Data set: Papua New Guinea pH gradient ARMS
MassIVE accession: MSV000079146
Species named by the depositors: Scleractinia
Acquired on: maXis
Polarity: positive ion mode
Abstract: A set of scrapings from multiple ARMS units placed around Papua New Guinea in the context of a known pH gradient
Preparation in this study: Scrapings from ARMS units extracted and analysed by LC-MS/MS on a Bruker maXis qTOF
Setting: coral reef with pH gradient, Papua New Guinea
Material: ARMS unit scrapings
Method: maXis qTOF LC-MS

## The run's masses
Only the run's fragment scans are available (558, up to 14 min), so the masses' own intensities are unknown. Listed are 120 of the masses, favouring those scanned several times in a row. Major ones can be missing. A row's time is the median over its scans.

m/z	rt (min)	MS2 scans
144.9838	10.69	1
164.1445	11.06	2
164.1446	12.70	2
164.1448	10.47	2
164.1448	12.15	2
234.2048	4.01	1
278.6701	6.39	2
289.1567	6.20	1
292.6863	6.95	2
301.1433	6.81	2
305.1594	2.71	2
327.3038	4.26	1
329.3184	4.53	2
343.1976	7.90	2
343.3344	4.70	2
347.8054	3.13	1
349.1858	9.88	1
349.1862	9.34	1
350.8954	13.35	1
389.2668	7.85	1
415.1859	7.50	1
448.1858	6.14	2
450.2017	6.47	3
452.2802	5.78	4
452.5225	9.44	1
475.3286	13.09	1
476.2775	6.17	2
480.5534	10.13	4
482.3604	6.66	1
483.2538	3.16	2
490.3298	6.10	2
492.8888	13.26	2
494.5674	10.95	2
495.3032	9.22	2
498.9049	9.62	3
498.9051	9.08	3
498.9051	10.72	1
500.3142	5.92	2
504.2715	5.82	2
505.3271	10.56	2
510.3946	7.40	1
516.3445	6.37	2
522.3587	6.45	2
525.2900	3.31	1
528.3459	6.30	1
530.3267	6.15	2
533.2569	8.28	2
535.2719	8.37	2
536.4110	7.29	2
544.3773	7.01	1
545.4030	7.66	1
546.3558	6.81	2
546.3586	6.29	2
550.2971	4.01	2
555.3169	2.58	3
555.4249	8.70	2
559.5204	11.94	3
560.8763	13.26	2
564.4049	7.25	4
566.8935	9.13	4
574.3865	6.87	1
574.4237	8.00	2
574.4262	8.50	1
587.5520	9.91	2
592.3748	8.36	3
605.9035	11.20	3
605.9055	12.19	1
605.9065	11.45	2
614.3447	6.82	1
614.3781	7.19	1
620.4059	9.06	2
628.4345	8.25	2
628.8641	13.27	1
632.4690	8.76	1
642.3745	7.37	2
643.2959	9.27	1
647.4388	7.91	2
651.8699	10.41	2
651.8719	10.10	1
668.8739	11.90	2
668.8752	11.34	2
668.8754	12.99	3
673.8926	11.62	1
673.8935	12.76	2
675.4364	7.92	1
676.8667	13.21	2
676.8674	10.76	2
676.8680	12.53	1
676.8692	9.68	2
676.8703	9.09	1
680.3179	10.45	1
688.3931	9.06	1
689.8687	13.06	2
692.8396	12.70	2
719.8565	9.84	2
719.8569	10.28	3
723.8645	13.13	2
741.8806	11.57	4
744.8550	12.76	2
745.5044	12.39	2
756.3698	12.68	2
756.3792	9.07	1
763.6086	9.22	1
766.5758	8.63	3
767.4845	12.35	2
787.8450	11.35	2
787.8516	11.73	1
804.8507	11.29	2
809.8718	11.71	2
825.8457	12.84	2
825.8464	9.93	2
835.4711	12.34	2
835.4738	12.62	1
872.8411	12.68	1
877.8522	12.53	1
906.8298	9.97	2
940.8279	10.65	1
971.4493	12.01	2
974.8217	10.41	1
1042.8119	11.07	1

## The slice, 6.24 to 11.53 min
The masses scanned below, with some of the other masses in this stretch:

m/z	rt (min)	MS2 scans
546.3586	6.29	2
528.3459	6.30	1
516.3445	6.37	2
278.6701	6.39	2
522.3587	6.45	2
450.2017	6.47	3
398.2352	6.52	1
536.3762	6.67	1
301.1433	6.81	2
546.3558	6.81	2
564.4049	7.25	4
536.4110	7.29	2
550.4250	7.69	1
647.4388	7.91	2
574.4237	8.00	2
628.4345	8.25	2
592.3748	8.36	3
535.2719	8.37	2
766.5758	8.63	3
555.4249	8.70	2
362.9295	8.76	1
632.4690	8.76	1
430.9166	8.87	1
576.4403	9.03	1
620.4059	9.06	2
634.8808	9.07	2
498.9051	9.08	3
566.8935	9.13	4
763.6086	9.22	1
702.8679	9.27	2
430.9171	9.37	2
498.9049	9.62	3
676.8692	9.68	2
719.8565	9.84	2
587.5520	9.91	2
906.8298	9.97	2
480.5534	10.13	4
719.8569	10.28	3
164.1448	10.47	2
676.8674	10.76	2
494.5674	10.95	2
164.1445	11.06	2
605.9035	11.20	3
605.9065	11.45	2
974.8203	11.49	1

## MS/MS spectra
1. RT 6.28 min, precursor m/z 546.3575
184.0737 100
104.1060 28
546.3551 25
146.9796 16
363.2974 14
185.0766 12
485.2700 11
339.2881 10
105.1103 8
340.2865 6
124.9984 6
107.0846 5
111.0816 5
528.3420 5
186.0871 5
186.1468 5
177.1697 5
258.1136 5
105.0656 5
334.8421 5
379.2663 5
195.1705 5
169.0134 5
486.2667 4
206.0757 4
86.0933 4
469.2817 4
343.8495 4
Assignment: Probably LPC 20:3, C28H52NO7P, as [M+H]+.
Assigned peaks: 546.3551 = C28H53NO7P+ precursor; 528.3420 = C28H51NO6P+ (loss of H2O); 340.2865 = C20H38NO3+; 339.2881 = C21H39O3+; 258.1136 = C15H16NO3+; 186.1468 = C10H20NO2+; 186.0871 = C5H17NO4P+; 124.9984 = C2H6O4P+; 111.0816 = C7H11O+; 107.0846 = C8H11+; 104.1060 = C5H14NO+

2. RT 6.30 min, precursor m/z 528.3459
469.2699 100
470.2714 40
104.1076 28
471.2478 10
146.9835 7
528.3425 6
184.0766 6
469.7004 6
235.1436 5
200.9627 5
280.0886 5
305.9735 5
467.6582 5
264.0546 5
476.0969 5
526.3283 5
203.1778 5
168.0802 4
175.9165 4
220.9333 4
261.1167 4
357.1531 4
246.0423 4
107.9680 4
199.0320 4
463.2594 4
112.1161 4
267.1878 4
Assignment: Tentative composition C26H52NNaO6P+. Class: Glycerophospholipids.
Assigned peaks: 528.3425 = C26H52NNaO6P+ precursor; 469.2699 = C23H43NaO6P+ (loss of C3H9N); 184.0766 = C12H10NO+; 168.0802 = C12H10N+; 146.9835 = C4H4O4P+; 104.1076 = C5H14NO+

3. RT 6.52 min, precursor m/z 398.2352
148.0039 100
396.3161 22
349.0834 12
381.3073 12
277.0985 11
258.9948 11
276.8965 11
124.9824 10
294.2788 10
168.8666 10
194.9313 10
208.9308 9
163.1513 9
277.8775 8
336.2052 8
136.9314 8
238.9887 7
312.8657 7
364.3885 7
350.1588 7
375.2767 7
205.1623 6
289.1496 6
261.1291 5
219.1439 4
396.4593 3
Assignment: Tentatively the lipid FA 17:1 amide of taurine (C19H37NO4S, [M+Na]+).
Assigned peaks: 261.1291 = C16H21OS+; 205.1623 = C11H25OS+; 124.9824 = C3H2NaO4+

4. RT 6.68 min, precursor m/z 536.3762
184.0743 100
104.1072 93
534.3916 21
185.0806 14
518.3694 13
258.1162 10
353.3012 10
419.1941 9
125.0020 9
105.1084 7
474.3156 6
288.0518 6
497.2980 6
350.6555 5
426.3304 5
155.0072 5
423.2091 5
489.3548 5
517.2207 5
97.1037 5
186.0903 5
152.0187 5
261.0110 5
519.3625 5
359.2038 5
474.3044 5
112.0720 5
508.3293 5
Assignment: Probably LPC 19:1, C27H54NO7P, as [M+H]+.
Assigned peaks: 426.3304 = C21H49NO5P+; 353.3012 = C22H41O3+; 185.0806 = C9H13O4+; 104.1072 = C5H14NO+

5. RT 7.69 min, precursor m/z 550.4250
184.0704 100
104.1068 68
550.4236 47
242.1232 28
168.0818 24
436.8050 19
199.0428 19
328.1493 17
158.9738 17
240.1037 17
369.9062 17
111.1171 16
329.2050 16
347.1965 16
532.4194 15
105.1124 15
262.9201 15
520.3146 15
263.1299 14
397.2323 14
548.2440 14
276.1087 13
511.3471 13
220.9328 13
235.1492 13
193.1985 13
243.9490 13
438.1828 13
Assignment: Tentative composition C29H61NO6P+. A better scan would help confirm this. Some main peaks are unassigned, so the spectrum may be mixed.

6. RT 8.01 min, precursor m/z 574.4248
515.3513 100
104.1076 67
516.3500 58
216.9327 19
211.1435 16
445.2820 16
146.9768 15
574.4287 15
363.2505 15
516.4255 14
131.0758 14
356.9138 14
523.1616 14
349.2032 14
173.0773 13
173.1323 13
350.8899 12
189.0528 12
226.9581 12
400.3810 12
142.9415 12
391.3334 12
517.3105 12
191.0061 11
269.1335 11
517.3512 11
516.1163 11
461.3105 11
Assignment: Tentatively the lipid LPC O-21:0 (C29H62NO6P, [M+Na]+). Another ion of the same compound would help confirm this.
Assigned peaks: 515.3513 = C26H53NaO6P+ (loss of C3H9N); 173.1323 = C13H17+; 104.1076 = C5H14NO+

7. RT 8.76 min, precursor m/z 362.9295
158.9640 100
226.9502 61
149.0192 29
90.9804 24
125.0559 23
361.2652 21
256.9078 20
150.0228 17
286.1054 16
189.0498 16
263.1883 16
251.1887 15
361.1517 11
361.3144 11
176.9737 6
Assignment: Likely salt cluster ion. A better scan would help confirm this.

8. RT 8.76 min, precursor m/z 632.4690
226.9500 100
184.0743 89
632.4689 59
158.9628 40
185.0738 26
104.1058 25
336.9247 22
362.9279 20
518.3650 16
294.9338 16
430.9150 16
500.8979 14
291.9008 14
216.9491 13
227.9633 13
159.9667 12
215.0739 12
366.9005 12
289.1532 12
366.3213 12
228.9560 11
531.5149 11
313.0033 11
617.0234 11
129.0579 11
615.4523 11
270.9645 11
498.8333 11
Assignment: Tentative composition C34H67NO7P+. Some main peaks are unassigned, so the spectrum may be mixed.

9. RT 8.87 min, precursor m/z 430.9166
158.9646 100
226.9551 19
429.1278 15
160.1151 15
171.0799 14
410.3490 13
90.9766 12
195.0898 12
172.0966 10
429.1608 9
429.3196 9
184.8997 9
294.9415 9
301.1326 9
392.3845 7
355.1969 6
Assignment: Likely salt cluster ion. A better scan would help confirm this.

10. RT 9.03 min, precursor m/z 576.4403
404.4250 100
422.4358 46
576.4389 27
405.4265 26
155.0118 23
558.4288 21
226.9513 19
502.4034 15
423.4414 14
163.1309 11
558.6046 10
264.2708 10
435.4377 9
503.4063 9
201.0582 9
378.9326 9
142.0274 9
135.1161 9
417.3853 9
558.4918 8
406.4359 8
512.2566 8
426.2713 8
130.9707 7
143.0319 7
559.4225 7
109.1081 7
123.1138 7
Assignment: Tentatively the lipid LPE O-26:2 (C31H62NO6P, [M+H]+).
Assigned peaks: 576.4389 = C31H63NO6P+ precursor; 558.4288 = C31H61NO5P+ (loss of H2O); 422.4358 = C28H56NO+; 406.4359 = C28H56N+; 404.4250 = C28H54N+; 264.2708 = C18H34N+; 163.1309 = C8H19O3+; 135.1161 = C10H15+

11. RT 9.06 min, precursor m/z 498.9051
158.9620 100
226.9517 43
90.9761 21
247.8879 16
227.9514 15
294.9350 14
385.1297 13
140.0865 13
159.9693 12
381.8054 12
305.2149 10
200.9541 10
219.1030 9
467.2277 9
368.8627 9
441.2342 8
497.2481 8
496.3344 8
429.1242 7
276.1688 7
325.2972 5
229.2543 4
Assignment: Likely salt cluster ion.

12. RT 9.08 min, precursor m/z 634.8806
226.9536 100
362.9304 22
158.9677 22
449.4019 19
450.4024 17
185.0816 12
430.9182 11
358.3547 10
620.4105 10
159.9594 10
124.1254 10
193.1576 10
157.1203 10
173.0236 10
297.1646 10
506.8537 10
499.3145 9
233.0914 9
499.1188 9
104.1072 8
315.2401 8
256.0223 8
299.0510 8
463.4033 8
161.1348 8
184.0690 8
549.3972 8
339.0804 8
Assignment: Likely salt cluster ion. A better scan would help confirm this.

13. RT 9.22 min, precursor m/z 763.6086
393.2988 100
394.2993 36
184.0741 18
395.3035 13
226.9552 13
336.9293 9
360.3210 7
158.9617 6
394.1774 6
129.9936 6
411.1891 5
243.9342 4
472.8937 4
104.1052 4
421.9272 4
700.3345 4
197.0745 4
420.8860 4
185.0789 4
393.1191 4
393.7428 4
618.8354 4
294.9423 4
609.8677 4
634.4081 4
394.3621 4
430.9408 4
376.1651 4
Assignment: The ion is C44H84NaO8+. A better scan would help confirm this.

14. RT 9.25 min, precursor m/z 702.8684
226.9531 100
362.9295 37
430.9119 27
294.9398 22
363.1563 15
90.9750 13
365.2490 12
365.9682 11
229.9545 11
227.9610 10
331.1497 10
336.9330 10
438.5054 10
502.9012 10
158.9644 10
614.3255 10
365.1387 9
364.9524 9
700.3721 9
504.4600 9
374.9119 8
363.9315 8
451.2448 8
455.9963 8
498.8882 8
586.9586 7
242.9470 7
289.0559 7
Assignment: Likely salt cluster ion. A better scan would help confirm this.

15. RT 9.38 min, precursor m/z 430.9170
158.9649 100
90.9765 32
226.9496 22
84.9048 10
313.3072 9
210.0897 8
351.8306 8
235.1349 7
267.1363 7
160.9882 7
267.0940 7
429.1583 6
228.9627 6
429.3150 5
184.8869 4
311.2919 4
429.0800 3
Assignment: Likely salt cluster ion.

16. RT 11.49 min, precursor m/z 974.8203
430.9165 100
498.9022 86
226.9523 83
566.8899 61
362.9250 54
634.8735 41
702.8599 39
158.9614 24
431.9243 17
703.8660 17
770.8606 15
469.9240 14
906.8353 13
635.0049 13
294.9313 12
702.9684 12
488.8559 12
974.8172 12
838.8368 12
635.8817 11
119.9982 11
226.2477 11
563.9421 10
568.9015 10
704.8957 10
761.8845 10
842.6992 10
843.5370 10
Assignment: Tentative composition C63H108NO6+. Some main peaks are unassigned, so the spectrum may be mixed.

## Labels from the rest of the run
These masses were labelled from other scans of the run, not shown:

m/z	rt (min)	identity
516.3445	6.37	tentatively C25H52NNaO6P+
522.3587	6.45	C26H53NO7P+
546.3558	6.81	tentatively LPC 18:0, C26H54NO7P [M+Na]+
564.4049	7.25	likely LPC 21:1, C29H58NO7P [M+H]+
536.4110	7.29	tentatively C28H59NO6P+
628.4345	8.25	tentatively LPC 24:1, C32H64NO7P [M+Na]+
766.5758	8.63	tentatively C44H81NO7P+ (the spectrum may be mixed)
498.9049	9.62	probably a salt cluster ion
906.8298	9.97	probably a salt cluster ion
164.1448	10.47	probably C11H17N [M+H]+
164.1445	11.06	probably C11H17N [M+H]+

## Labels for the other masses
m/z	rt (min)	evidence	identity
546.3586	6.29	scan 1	likely LPC 20:3, C28H52NO7P [M+H]+
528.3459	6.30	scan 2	tentatively C26H52NNaO6P+
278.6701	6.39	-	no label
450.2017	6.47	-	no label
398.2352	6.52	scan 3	tentatively FA 17:1 amide of taurine, C19H37NO4S [M+Na]+
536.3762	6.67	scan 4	likely LPC 19:1, C27H54NO7P [M+H]+
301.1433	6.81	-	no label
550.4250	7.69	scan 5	tentatively C29H61NO6P+ (the spectrum may be mixed)
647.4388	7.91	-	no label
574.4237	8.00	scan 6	tentatively LPC O-21:0, C29H62NO6P [M+Na]+
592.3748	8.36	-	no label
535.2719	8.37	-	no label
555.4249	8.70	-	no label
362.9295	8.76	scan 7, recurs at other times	probably a salt cluster ion (perhaps background, or a peak's tail)
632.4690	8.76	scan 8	tentatively C34H67NO7P+ (the spectrum may be mixed)
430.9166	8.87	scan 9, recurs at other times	probably a salt cluster ion (perhaps background, or a peak's tail)
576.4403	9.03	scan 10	tentatively LPE O-26:2, C31H62NO6P [M+H]+
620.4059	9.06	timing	probably [M+2Na-H]+ of the molecule that gives 576.4403 (tentatively LPE O-26:2)
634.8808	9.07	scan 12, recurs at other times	probably a salt cluster ion (perhaps background, or a peak's tail)
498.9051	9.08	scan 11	probably a salt cluster ion
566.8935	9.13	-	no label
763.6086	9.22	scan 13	probably C44H84NaO8+
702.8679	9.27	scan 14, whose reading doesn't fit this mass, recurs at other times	no label (perhaps background, or a peak's tail)
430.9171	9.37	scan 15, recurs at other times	probably a salt cluster ion (perhaps background, or a peak's tail)
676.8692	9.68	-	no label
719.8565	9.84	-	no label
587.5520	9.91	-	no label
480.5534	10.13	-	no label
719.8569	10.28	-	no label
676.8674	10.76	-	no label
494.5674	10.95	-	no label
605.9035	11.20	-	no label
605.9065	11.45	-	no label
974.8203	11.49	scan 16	tentatively C63H108NO6+ (the spectrum may be mixed)

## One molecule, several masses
- At 9.03 min, 2 masses probably come from one molecule, tentatively LPE O-26:2 (C31H62NO6P): 576.4403 [M+H]+ and 620.4059 [M+2Na-H]+.